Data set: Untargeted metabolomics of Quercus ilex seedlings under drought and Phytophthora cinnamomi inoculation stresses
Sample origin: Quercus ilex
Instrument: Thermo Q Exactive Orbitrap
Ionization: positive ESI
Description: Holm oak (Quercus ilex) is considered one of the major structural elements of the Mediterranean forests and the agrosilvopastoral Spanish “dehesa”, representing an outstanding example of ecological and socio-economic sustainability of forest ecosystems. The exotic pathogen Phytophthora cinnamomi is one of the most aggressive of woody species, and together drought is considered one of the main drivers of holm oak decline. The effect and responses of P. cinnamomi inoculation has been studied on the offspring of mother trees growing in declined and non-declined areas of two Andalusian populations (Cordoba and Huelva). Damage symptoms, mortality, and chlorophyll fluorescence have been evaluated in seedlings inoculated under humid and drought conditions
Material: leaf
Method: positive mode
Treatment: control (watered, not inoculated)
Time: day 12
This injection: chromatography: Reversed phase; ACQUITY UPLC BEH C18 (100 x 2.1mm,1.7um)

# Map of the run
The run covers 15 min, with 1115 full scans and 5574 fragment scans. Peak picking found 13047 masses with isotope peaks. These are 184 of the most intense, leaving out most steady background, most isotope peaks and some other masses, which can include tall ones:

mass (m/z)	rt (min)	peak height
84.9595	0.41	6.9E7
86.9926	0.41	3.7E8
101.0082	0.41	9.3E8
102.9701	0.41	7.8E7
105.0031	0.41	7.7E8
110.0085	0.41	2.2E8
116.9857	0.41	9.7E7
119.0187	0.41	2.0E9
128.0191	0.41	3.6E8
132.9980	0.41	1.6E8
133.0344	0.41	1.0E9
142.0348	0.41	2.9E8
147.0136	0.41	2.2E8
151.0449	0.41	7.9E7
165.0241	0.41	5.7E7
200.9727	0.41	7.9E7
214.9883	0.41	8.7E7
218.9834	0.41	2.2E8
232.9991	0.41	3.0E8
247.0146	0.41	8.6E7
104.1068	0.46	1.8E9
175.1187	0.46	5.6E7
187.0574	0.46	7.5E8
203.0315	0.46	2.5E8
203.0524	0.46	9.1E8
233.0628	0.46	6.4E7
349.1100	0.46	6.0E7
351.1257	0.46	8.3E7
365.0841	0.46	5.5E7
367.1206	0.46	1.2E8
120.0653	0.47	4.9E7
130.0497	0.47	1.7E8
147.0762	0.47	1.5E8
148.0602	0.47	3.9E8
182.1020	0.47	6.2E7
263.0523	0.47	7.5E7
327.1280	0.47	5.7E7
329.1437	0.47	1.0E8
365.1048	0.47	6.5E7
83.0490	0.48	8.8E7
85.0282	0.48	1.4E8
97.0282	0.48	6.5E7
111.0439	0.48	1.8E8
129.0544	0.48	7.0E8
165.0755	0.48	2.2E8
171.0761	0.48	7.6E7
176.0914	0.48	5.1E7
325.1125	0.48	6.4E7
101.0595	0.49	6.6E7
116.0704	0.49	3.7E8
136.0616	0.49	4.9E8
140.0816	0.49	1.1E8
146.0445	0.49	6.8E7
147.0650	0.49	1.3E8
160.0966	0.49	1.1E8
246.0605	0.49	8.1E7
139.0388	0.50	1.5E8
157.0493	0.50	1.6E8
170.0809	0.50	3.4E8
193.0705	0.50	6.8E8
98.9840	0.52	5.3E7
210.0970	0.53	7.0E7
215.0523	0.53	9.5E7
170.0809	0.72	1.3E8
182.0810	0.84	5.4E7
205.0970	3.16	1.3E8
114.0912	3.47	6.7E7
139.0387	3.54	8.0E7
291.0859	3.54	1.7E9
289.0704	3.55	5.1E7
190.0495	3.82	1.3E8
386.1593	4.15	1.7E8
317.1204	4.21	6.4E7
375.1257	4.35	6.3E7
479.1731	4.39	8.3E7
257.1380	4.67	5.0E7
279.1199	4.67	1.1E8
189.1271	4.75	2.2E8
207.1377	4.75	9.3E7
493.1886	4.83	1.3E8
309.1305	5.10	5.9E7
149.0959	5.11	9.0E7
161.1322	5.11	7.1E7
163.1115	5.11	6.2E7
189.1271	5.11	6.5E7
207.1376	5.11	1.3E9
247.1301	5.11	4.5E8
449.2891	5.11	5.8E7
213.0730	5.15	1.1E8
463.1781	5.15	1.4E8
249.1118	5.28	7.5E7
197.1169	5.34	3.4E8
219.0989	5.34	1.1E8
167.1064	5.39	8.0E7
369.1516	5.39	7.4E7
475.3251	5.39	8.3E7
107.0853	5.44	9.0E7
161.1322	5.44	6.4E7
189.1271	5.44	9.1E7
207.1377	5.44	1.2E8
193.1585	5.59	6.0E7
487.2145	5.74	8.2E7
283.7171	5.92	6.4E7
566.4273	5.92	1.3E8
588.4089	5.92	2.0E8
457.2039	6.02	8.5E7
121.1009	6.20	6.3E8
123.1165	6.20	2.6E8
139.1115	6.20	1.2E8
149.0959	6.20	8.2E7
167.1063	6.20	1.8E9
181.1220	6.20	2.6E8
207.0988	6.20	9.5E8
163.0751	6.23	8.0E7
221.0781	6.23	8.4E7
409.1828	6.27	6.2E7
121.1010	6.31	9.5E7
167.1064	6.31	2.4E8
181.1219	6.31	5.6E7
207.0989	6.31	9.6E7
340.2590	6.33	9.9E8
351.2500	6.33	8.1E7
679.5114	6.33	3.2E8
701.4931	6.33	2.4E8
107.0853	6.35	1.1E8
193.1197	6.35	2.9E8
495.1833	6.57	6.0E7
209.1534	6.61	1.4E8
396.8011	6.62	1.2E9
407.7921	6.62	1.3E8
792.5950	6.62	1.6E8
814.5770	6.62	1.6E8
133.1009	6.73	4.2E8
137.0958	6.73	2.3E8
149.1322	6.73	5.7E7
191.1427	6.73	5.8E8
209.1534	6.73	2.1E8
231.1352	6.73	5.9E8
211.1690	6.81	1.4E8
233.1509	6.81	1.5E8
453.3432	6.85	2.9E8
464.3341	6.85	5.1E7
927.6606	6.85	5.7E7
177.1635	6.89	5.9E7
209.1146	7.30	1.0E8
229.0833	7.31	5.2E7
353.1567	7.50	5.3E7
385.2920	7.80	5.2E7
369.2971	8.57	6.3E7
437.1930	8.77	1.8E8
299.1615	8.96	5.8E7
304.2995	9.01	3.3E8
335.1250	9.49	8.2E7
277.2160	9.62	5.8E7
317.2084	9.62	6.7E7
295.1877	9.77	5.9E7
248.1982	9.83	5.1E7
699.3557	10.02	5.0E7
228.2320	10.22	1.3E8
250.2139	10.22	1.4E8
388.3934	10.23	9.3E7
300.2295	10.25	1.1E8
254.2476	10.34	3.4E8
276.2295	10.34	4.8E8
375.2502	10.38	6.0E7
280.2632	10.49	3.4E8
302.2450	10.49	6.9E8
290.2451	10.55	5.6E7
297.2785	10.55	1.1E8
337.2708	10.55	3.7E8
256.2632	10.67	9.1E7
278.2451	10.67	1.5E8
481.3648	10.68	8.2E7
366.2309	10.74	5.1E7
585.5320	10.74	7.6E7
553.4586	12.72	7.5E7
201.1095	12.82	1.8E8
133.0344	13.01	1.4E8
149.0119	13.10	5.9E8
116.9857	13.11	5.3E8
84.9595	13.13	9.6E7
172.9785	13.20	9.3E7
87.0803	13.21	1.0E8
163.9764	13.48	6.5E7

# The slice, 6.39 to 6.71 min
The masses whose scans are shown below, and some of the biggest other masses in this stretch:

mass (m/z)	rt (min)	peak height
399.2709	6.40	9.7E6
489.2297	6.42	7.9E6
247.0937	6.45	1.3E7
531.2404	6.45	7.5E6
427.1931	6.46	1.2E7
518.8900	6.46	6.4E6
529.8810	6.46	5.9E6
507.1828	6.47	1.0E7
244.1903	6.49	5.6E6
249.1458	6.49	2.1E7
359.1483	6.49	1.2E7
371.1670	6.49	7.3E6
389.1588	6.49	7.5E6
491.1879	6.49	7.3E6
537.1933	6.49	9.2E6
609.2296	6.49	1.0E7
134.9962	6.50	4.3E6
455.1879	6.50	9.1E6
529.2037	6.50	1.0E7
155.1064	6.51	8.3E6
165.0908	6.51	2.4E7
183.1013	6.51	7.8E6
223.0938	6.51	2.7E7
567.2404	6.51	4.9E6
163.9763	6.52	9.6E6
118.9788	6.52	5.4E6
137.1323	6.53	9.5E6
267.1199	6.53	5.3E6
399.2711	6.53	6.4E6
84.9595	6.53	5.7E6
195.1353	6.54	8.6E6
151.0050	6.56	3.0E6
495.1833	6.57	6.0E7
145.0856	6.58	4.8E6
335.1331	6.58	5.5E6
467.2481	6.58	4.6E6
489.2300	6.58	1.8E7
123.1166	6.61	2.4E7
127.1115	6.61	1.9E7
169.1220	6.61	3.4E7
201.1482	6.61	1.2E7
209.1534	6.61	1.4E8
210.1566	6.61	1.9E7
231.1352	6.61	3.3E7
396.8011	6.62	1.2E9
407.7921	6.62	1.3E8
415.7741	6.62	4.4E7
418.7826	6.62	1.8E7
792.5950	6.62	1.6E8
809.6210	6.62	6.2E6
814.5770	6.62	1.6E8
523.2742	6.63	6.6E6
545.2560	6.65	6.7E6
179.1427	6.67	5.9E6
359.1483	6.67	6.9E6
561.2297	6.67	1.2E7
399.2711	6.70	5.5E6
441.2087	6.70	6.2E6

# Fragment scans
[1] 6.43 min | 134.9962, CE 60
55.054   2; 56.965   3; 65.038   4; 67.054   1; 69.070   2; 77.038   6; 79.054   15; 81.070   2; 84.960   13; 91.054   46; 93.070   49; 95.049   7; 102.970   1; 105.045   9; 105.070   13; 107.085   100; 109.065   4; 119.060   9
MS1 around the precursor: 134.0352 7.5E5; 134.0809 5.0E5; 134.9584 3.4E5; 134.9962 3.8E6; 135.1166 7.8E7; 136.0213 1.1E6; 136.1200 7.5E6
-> Reads as calcium adduct ion (CaC2H7O4+). This scan alone may not settle the call. Confidence 0.76. The spectrum may be mixed.

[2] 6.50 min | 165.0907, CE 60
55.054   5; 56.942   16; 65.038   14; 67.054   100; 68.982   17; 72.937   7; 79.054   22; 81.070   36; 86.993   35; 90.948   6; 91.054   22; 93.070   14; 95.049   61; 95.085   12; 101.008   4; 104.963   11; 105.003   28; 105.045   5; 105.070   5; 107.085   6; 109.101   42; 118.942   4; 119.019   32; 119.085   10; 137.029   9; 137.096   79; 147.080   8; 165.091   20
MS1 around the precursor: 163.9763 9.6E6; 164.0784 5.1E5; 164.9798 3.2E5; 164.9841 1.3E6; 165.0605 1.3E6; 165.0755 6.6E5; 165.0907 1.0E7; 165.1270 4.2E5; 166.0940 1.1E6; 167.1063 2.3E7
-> Composition C10H13O2+; not identified further. Confidence 1.00.
Assigned peaks:
- 165.091 = precursor
- 147.080 = C10H11O+ loss of H2O
- 137.096 = C9H13O+ loss of CO
- 119.085 = C9H11+ loss of CH2O2
- 109.101 = C8H13+ loss of C2O2
- 107.085 = C8H11+ loss of C2H2O2
- 105.070 = C8H9+ loss of C2H4O2
- 95.085 = C7H11+ loss of C3H2O2
- 95.049 = C6H7O+ loss of C4H6O
- 93.070 = C7H9+ loss of C3H4O2
- 91.054 = C7H7+ loss of C3H6O2
- 81.070 = C6H9+ loss of C4H4O2
- 79.054 = C6H7+ loss of C4H6O2
- 67.054 = C5H7+ loss of C5H6O2
- 65.038 = C5H5+ loss of C5H8O2
- 55.054 = C4H7+ loss of C6H6O2

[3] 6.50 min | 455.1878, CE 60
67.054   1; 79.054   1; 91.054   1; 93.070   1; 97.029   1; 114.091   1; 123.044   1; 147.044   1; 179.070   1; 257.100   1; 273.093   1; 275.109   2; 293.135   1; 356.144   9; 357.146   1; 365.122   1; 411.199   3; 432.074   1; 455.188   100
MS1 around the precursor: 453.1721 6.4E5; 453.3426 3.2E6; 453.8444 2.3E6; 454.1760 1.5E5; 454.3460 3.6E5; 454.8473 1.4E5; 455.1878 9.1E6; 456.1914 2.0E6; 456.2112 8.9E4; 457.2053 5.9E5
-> Precursor loses CO2 to 411.199. Small ions: 123.044 C7H7O2+, 114.091 C6H12NO+, 97.029 C5H5O2+, 93.070 C7H9+, 91.054 C7H7+, 79.054 C6H7+, 67.054 C5H7+.

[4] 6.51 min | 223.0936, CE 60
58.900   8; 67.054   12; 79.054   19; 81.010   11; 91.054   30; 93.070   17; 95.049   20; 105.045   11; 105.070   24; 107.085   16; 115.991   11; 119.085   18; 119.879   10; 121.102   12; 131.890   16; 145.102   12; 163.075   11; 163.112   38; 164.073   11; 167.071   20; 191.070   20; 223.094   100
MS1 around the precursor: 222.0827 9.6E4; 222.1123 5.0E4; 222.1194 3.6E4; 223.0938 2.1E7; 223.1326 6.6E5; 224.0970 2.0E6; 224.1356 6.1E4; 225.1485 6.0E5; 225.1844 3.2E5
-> Composition C10H16NaO4+; not identified further. Another ion of the same compound would help confirm this. Confidence 0.97.
Assigned peaks:
- 223.094 = precursor
- 167.071 = C9H11O3+
- 163.075 = C10H11O2+
- 121.102 = C9H13+ loss of CH3NaO4
- 119.085 = C9H11+
- 107.085 = C8H11+ loss of C2H5NaO4
- 105.070 = C8H9+
- 95.049 = C6H7O+ loss of C4H9NaO3
- 93.070 = C7H9+ loss of C3H7NaO4
- 91.054 = C7H7+
- 79.054 = C6H7+ loss of C4H9NaO4
- 67.054 = C5H7+ loss of C5H9NaO4

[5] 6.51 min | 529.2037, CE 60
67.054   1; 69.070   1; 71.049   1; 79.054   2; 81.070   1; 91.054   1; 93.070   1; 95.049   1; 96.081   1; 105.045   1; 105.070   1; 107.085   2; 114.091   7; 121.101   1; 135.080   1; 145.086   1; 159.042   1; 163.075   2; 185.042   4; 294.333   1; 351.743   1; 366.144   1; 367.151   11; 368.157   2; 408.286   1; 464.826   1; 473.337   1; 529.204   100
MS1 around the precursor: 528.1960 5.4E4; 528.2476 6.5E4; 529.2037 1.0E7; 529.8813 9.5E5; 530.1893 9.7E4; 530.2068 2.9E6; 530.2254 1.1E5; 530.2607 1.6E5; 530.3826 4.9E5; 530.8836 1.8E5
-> Likely formula C26H34O10 ([M+Na]+, ion C26H34NaO10+). Confidence 0.90.
Assigned peaks:
- 529.204 = precursor
- 367.151 = C20H24NaO5+ loss of C6H10O5
- 185.042 = C6H10NaO5+
- 163.075 = C10H11O2+
- 159.042 = C8H8NaO2+
- 145.086 = C7H13O3+
- 135.080 = C9H11O+
- 121.101 = C9H13+
- 107.085 = C8H11+
- 105.070 = C8H9+
- 95.049 = C6H7O+
- 93.070 = C7H9+
- 91.054 = C7H7+
- 81.070 = C6H9+
- 79.054 = C6H7+
- 71.049 = C4H7O+
- 69.070 = C5H9+
- 67.054 = C5H7+

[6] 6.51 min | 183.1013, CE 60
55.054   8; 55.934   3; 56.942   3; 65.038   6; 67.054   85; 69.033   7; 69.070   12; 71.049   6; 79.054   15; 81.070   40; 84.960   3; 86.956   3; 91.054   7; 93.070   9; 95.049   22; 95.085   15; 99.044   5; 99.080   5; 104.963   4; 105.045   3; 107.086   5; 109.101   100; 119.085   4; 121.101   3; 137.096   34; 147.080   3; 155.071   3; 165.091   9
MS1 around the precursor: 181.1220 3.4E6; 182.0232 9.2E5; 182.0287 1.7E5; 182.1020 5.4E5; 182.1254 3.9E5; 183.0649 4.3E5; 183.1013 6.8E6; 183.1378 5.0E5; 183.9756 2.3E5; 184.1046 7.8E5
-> Likely formula C10H14O3 ([M+H]+, ion C10H15O3+). Confidence 0.74.
Assigned peaks:
- 165.091 = C10H13O2+ loss of H2O
- 137.096 = C9H13O+ loss of CH2O2
- 109.101 = C8H13+ loss of C2H2O3
- 107.086 = C8H11+ loss of C2H4O3
- 99.080 = C6H11O+ loss of C4H4O2
- 99.044 = C5H7O2+ loss of C5H8O
- 95.085 = C7H11+ loss of C3H4O3
- 95.049 = C6H7O+ loss of C4H8O2
- 93.070 = C7H9+ loss of C3H6O3
- 91.054 = C7H7+ loss of C3H8O3
- 81.070 = C6H9+ loss of C4H6O3
- 79.054 = C6H7+ loss of C4H8O3
- 71.049 = C4H7O+ loss of C6H8O2
- 69.070 = C5H9+ loss of C5H6O3
- 69.033 = C4H5O+ loss of C6H10O2
- 67.054 = C5H7+ loss of C5H8O3
- 65.038 = C5H5+ loss of C5H10O3
- 55.054 = C4H7+ loss of C6H8O3

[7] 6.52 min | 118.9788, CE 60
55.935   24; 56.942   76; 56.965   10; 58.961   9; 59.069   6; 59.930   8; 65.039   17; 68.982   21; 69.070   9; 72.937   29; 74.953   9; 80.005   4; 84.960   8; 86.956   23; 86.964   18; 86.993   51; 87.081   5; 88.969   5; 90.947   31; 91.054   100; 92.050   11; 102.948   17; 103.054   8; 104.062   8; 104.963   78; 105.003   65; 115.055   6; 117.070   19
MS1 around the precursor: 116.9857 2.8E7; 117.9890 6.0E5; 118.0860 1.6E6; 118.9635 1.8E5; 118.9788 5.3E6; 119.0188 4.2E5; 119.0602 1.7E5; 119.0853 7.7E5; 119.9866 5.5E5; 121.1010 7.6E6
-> Likely inorganic or metal-containing ion. Confidence 0.80.

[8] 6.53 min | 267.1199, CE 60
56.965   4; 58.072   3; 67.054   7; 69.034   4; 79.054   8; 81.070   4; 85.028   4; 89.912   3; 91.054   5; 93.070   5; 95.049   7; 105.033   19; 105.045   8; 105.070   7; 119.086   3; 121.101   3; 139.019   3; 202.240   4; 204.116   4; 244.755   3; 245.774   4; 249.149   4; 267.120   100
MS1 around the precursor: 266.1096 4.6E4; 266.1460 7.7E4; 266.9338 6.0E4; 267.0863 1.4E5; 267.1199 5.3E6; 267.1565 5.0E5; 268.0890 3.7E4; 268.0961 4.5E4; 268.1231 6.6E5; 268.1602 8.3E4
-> Small ions: 121.101 C9H13+, 105.070 C8H9+, 105.045 C6H5N2+, 95.049 C6H7O+, 93.070 C7H9+, 91.054 C7H7+, 85.028 C4H5O2+, 81.070 C6H9+, 79.054 C6H7+, 69.034 C4H5O+, 67.054 C5H7+. Often a marker: 91.054 (benzyl or tropylium); isomers are possible. Tentative formulas, best first: C10H15N6O3+ 0.25.

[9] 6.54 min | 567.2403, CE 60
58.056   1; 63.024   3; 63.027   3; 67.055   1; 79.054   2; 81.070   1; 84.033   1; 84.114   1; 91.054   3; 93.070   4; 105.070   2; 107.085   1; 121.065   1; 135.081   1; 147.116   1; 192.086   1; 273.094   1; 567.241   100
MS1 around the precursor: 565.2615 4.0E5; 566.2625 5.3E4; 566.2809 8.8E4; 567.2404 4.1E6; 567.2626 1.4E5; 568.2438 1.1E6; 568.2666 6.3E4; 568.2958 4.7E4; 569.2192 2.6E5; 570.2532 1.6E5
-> Small ions: 147.116 C11H15+, 121.065 C8H9O+, 107.085 C8H11+, 105.070 C8H9+, 93.070 C7H9+, 91.054 C7H7+, 79.054 C6H7+, 67.055 C5H7+. Often a marker: 91.054 (benzyl or tropylium); isomers are possible.

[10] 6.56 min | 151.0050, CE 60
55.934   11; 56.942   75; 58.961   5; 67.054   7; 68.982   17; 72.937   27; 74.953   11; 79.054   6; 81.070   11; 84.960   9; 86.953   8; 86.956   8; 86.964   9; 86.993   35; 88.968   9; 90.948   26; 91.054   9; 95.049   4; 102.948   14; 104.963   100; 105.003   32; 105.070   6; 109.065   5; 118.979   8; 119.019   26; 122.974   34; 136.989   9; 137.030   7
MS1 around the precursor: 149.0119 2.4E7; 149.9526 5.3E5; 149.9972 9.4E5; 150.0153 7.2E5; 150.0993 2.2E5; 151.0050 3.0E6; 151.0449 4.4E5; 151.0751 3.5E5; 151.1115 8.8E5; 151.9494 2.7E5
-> Likely inorganic or metal-containing ion. Confidence 0.80.

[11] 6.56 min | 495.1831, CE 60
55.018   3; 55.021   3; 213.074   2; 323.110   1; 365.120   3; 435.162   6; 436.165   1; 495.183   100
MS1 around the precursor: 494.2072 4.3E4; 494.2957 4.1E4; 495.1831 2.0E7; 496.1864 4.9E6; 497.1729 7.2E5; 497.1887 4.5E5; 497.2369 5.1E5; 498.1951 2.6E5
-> Likely formula C22H32O11 ([M+Na]+, ion C22H32NaO11+). Confidence 0.88.
Assigned peaks:
- 495.183 = precursor
- 435.162 = C20H28NaO9+ loss of C2H4O2
- 365.120 = C16H22NaO8+ loss of C6H10O3
- 323.110 = C14H20NaO7+ loss of C8H12O4
- 213.074 = C8H14NaO5+
- 55.018 = C3H3O+

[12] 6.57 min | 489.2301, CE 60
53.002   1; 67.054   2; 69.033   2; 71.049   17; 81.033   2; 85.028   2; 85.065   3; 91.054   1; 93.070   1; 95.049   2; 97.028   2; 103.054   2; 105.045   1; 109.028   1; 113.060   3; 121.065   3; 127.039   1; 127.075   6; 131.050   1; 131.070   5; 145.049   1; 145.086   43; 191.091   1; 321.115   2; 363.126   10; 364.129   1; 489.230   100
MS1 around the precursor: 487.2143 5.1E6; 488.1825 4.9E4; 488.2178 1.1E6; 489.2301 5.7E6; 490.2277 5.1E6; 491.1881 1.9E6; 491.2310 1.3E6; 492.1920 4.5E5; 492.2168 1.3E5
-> Tentative composition C21H38NaO11+. Another ion of the same compound would help confirm this. Confidence 0.76.
Assigned peaks:
- 489.230 = precursor
- 363.126 = C13H24NaO10+ loss of C8H14O
- 145.086 = C7H13O3+
- 131.070 = C6H11O3+
- 127.075 = C7H11O2+
- 121.065 = C8H9O+
- 113.060 = C6H9O2+
- 103.054 = C8H7+
- 97.028 = C5H5O2+
- 95.049 = C6H7O+
- 85.065 = C5H9O+
- 85.028 = C4H5O2+
- 81.033 = C5H5O+
- 71.049 = C4H7O+
- 69.033 = C4H5O+

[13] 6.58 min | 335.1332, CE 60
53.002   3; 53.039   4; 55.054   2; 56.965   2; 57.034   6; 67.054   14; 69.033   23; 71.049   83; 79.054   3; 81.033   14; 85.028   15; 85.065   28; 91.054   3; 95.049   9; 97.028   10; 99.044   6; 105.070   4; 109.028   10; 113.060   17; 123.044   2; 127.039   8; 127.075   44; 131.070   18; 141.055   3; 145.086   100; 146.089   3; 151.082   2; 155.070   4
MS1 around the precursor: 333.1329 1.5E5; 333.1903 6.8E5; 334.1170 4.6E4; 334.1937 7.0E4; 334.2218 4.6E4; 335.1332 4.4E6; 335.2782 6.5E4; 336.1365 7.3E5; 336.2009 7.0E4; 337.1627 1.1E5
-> Composition C14H23O9+; not identified further. Confidence 0.94.
Assigned peaks:
- 145.086 = C7H13O3+ loss of C7H10O6
- 131.070 = C6H11O3+
- 127.075 = C7H11O2+
- 127.039 = C6H7O3+
- 113.060 = C6H9O2+
- 109.028 = C6H5O2+
- 105.070 = C8H9+
- 99.044 = C5H7O2+
- 97.028 = C5H5O2+
- 95.049 = C6H7O+
- 85.065 = C5H9O+
- 85.028 = C4H5O2+
- 81.033 = C5H5O+
- 71.049 = C4H7O+
- 69.033 = C4H5O+
- 67.054 = C5H7+
- 57.034 = C3H5O+
- 53.039 = C4H5+

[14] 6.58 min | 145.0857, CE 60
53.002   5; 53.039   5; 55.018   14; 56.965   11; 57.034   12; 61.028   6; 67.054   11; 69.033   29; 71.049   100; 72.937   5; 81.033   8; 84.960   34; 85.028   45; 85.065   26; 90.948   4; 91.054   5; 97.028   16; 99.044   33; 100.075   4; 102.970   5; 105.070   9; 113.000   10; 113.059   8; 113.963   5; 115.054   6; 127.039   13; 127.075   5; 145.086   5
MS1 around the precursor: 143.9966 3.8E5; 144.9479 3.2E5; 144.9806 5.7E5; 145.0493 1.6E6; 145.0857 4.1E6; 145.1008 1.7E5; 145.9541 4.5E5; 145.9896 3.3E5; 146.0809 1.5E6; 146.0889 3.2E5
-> Likely formula C7H12O3 ([M+H]+, ion C7H13O3+). Confidence 0.89.
Assigned peaks:
- 145.086 = precursor
- 127.075 = C7H11O2+ loss of H2O
- 113.059 = C6H9O2+ loss of CH4O
- 99.044 = C5H7O2+ loss of C2H6O
- 97.028 = C5H5O2+
- 91.054 = C7H7+ loss of 3 H2O
- 85.065 = C5H9O+ loss of C2H4O2
- 85.028 = C4H5O2+ loss of C3H8O
- 81.033 = C5H5O+
- 71.049 = C4H7O+ loss of C3H6O2
- 69.033 = C4H5O+ loss of C3H8O2
- 67.054 = C5H7+ loss of C2H6O3
- 61.028 = C2H5O2+ loss of C5H8O
- 57.034 = C3H5O+ loss of C4H8O2
- 55.018 = C3H3O+ loss of C4H10O2
- 53.039 = C4H5+ loss of C3H8O3
- 53.002 = C3HO+

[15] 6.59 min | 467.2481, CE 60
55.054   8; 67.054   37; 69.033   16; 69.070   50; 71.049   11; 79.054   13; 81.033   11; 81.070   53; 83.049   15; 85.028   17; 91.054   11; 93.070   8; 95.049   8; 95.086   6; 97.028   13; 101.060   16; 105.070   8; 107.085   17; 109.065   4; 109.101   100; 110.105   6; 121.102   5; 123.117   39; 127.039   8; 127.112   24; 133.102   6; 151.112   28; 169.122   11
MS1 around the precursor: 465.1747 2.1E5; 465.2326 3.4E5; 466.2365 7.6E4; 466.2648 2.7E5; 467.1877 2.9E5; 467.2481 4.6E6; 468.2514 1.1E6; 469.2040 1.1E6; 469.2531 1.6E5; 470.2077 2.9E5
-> Tentative composition C21H39O11+. Confidence 0.77.
Assigned peaks:
- 169.122 = C10H17O2+
- 151.112 = C10H15O+
- 133.102 = C10H13+
- 127.112 = C8H15O+
- 127.039 = C6H7O3+
- 123.117 = C9H15+
- 121.102 = C9H13+
- 109.101 = C8H13+
- 109.065 = C7H9O+
- 107.085 = C8H11+
- 105.070 = C8H9+
- 101.060 = C5H9O2+
- 97.028 = C5H5O2+
- 95.086 = C7H11+
- 95.049 = C6H7O+
- 93.070 = C7H9+
- 91.054 = C7H7+
- 85.028 = C4H5O2+
- 83.049 = C5H7O+
- 81.070 = C6H9+
- 81.033 = C5H5O+
- 79.054 = C6H7+
- 71.049 = C4H7O+
- 69.070 = C5H9+
- 69.033 = C4H5O+
- 67.054 = C5H7+
- 55.054 = C4H7+

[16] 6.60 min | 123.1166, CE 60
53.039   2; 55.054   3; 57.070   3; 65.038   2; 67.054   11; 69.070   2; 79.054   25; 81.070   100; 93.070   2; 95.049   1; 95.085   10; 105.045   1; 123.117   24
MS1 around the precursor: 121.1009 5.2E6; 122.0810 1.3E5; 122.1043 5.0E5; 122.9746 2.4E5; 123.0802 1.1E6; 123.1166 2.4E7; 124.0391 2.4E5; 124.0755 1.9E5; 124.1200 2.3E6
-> Composition C9H15+; not identified further. Confidence 1.00.
Assigned peaks:
- 123.117 = precursor
- 95.085 = C7H11+ loss of C2H4
- 81.070 = C6H9+ loss of C3H6
- 79.054 = C6H7+ loss of C3H8
- 67.054 = C5H7+ loss of C4H8

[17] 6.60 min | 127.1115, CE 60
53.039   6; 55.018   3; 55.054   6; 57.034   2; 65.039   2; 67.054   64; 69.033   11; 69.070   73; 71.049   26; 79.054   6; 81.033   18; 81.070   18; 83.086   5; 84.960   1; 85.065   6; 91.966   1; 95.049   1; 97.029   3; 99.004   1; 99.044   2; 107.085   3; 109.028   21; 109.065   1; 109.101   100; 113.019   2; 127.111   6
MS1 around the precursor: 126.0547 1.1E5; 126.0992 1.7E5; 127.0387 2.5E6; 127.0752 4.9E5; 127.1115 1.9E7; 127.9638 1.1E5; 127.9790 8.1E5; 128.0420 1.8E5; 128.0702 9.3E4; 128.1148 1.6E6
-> Composition C8H15O+; not identified further. Confidence 1.00.
Assigned peaks:
- 127.111 = precursor
- 109.101 = C8H13+ loss of H2O
- 85.065 = C5H9O+ loss of C3H6
- 83.086 = C6H11+ loss of C2H4O
- 81.070 = C6H9+ loss of C2H6O
- 79.054 = C6H7+
- 71.049 = C4H7O+ loss of C4H8
- 69.070 = C5H9+ loss of C3H6O
- 69.033 = C4H5O+ loss of C4H10
- 67.054 = C5H7+ loss of C3H8O
- 55.054 = C4H7+ loss of C4H8O
- 53.039 = C4H5+ loss of C4H10O

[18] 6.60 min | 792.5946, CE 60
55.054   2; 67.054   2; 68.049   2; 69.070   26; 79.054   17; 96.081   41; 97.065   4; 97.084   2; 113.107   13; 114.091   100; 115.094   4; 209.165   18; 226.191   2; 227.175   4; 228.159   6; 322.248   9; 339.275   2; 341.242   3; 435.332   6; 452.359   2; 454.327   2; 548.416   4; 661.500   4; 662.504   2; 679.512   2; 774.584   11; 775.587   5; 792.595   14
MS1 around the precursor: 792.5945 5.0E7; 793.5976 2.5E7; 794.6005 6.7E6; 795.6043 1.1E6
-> Tentative composition C42H78N7O7+. Confidence 0.54.
Assigned peaks:
- 792.595 = precursor
- 774.584 = C42H76N7O6+ loss of H2O
- 661.500 = C36H65N6O5+ loss of C6H13NO2
- 548.416 = C30H54N5O4+
- 322.248 = C18H32N3O2+
- 228.159 = C12H22NO3+
- 209.165 = C12H21N2O+
- 114.091 = C6H12NO+
- 113.107 = C6H13N2+
- 96.081 = C6H10N+
- 79.054 = C6H7+
- 69.070 = C5H9+
Possible structures for C42H77N7O7 [M+H]+ (probability):
- O=C1CCCCCNC(=O)CCCCCNC(=O)CCCCCNC(=O)CCCCCNC(=O)CCCCCNC(=O)CCCCCNC(=O)CCCCCN1: 0.38
- not listed: 0.62

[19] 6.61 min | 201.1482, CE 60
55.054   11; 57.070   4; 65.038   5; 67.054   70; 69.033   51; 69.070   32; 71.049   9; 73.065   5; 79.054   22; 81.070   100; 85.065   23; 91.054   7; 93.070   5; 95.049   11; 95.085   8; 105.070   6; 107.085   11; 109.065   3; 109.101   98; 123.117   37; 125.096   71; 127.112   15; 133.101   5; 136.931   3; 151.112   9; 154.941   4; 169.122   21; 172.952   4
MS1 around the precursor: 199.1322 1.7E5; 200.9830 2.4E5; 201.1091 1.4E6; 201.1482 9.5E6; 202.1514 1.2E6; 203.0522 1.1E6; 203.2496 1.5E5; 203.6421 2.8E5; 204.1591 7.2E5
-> Likely formula C11H20O3 ([M+H]+, ion C11H21O3+). Confidence 0.95.
Assigned peaks:
- 169.122 = C10H17O2+ loss of CH4O
- 151.112 = C10H15O+
- 133.101 = C10H13+
- 127.112 = C8H15O+ loss of C3H6O2
- 125.096 = C8H13O+ loss of C3H8O2
- 123.117 = C9H15+ loss of C2H6O3
- 109.101 = C8H13+ loss of C3H8O3
- 107.085 = C8H11+
- 105.070 = C8H9+
- 95.085 = C7H11+ loss of C4H10O3
- 95.049 = C6H7O+
- 93.070 = C7H9+
- 91.054 = C7H7+
- 85.065 = C5H9O+ loss of C6H12O2
- 81.070 = C6H9+ loss of C5H12O3
- 79.054 = C6H7+
- 73.065 = C4H9O+ loss of C7H12O2
- 71.049 = C4H7O+ loss of C7H14O2
- 69.070 = C5H9+ loss of C6H12O3
- 69.033 = C4H5O+ loss of C7H16O2
- 67.054 = C5H7+ loss of C6H14O3
- 65.038 = C5H5+
- 57.070 = C4H9+ loss of C7H12O3
- 55.054 = C4H7+ loss of C7H14O3

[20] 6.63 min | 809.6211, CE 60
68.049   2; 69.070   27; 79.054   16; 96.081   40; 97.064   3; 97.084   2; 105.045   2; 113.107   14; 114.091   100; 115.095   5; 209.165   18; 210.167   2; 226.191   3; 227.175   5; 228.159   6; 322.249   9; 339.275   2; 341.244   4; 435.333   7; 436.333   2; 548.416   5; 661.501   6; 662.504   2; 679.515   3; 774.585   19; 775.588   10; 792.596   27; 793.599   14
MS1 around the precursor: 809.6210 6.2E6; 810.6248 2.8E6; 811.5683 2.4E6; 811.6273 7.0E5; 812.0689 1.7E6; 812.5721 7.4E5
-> Elutes with scan 18, and together they fit one molecule, C42H77N7O7, as [M+H]+ there and [M+NH4]+ here. That would make the ion C42H81N8O7+.
Assigned peaks:
- 792.596 = C42H78N7O7+ loss of NH3
- 774.585 = C42H76N7O6+ loss of H2O + NH3
- 661.501 = C36H65N6O5+ loss of C6H16N2O2
- 548.416 = C30H54N5O4+
- 435.333 = C24H43N4O3+
- 322.249 = C18H32N3O2+
- 228.159 = C12H22NO3+
- 227.175 = C12H23N2O2+
- 209.165 = C12H21N2O+
- 114.091 = C6H12NO+
- 113.107 = C6H13N2+
- 96.081 = C6H10N+
- 79.054 = C6H7+
- 69.070 = C5H9+
Possible structures for C42H77N7O7 [M+NH4]+ (probability):
- O=C1CCCCCNC(=O)CCCCCNC(=O)CCCCCNC(=O)CCCCCNC(=O)CCCCCNC(=O)CCCCCNC(=O)CCCCCN1: 0.23
- not listed: 0.77

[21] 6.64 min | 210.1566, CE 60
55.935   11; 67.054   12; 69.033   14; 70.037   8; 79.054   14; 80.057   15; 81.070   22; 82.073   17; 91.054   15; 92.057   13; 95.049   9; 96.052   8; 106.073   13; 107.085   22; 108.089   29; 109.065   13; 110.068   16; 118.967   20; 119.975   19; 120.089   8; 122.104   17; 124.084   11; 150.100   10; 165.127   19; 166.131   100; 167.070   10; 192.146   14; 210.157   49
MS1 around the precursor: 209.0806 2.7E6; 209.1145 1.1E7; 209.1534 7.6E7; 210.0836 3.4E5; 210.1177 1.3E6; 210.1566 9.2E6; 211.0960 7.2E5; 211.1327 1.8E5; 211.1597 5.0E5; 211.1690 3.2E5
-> Composition C13H21O2+; not identified further. The selected precursor is its M+1 isotope peak.

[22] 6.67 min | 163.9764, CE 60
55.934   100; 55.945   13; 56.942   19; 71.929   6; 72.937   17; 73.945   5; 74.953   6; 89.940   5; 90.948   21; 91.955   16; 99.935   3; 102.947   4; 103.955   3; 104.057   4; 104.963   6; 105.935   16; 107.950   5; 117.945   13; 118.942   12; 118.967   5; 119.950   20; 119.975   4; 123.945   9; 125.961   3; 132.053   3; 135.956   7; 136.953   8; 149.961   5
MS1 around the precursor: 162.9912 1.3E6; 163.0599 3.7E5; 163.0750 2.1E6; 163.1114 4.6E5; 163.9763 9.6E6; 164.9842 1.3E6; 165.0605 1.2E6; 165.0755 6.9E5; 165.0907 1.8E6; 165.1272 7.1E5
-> Likely inorganic or metal-containing ion. Confidence 0.80.

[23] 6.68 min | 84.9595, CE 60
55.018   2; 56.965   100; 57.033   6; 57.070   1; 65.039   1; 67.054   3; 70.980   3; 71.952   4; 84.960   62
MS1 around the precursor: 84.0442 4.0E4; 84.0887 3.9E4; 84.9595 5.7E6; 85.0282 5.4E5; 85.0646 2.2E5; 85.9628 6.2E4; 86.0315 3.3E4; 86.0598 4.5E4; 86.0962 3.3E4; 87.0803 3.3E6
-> Likely inorganic or metal-containing ion. Confidence 0.80.

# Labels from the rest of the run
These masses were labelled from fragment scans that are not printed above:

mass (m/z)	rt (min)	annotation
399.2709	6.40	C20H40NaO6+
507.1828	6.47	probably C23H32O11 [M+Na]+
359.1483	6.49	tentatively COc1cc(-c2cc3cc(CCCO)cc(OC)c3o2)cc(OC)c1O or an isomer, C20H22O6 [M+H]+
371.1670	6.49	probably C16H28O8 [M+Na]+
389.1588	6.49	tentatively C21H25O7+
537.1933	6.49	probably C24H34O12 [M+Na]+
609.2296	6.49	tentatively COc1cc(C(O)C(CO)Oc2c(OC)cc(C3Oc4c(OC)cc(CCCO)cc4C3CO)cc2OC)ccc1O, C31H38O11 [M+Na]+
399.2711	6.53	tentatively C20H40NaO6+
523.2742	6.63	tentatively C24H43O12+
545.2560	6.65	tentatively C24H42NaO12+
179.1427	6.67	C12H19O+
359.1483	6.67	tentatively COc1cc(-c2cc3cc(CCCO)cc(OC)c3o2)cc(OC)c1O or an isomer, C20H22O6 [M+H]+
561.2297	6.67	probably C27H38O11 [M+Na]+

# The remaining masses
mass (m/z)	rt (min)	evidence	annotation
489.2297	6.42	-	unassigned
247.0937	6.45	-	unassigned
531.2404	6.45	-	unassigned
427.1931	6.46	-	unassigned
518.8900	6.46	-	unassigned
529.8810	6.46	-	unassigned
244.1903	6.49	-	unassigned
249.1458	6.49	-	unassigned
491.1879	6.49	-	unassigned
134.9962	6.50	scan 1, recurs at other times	probably a calcium adduct ion (perhaps background, or a peak's tail)
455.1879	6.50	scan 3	unassigned
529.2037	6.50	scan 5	probably C26H34O10 [M+Na]+
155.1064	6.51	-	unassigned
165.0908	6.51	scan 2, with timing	probably [M+H-H2O]+ of the molecule that gives 183.1013 (C10H14O3)
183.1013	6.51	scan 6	probably C10H14O3 [M+H]+
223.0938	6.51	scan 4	probably C10H16NaO4+
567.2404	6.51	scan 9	unassigned
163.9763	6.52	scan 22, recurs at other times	probably an inorganic or metal-containing ion (perhaps background, or a peak's tail)
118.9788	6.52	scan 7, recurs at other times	probably an inorganic or metal-containing ion (perhaps background, or a peak's tail)
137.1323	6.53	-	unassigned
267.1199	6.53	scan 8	unassigned
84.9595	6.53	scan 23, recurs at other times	probably an inorganic or metal-containing ion (perhaps background, or a peak's tail)
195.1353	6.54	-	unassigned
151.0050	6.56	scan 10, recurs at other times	probably an inorganic or metal-containing ion (perhaps background, or a peak's tail)
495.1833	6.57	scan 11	probably C22H32O11 [M+Na]+
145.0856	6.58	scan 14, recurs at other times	probably C7H12O3 [M+H]+ (perhaps background, or a peak's tail)
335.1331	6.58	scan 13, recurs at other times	C14H23O9+ (perhaps background, or a peak's tail)
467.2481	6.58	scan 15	tentatively C21H39O11+
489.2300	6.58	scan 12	tentatively C21H38NaO11+
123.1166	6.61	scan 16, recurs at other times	C9H15+ (perhaps background, or a peak's tail)
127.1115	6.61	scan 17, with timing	C8H15O+, probably an in-source fragment of the molecule that gives 201.1482 (C11H20O3)
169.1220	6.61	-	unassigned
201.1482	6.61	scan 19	probably C11H20O3 [M+H]+
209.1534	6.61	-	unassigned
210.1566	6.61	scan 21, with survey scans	probably an isotope peak of 209.1534
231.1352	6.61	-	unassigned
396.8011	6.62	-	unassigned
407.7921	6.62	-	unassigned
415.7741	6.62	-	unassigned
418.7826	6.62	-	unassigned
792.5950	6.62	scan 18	tentatively C42H78N7O7+, which with 814.5770 and 809.6210 fits [M+H]+ of C42H77N7O7
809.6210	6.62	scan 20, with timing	probably [M+NH4]+ of the molecule that gives 792.5950 (tentatively C42H77N7O7)
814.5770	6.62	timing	probably [M+Na]+ of the molecule that gives 792.5950 (tentatively C42H77N7O7)
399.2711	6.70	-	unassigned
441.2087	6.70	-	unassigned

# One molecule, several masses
- At 6.51 min, 2 masses probably come from one molecule, C10H14O3: 183.1013 [M+H]+ and 165.0908 [M+H-H2O]+.
- At 6.61 min, 2 masses probably come from one molecule, C11H20O3: 201.1482 [M+H]+ and 127.1115 fragment.
- At 6.62 min, 3 masses probably come from one molecule, C42H77N7O7: 792.5950 [M+H]+, 814.5770 [M+Na]+ and 809.6210 [M+NH4]+.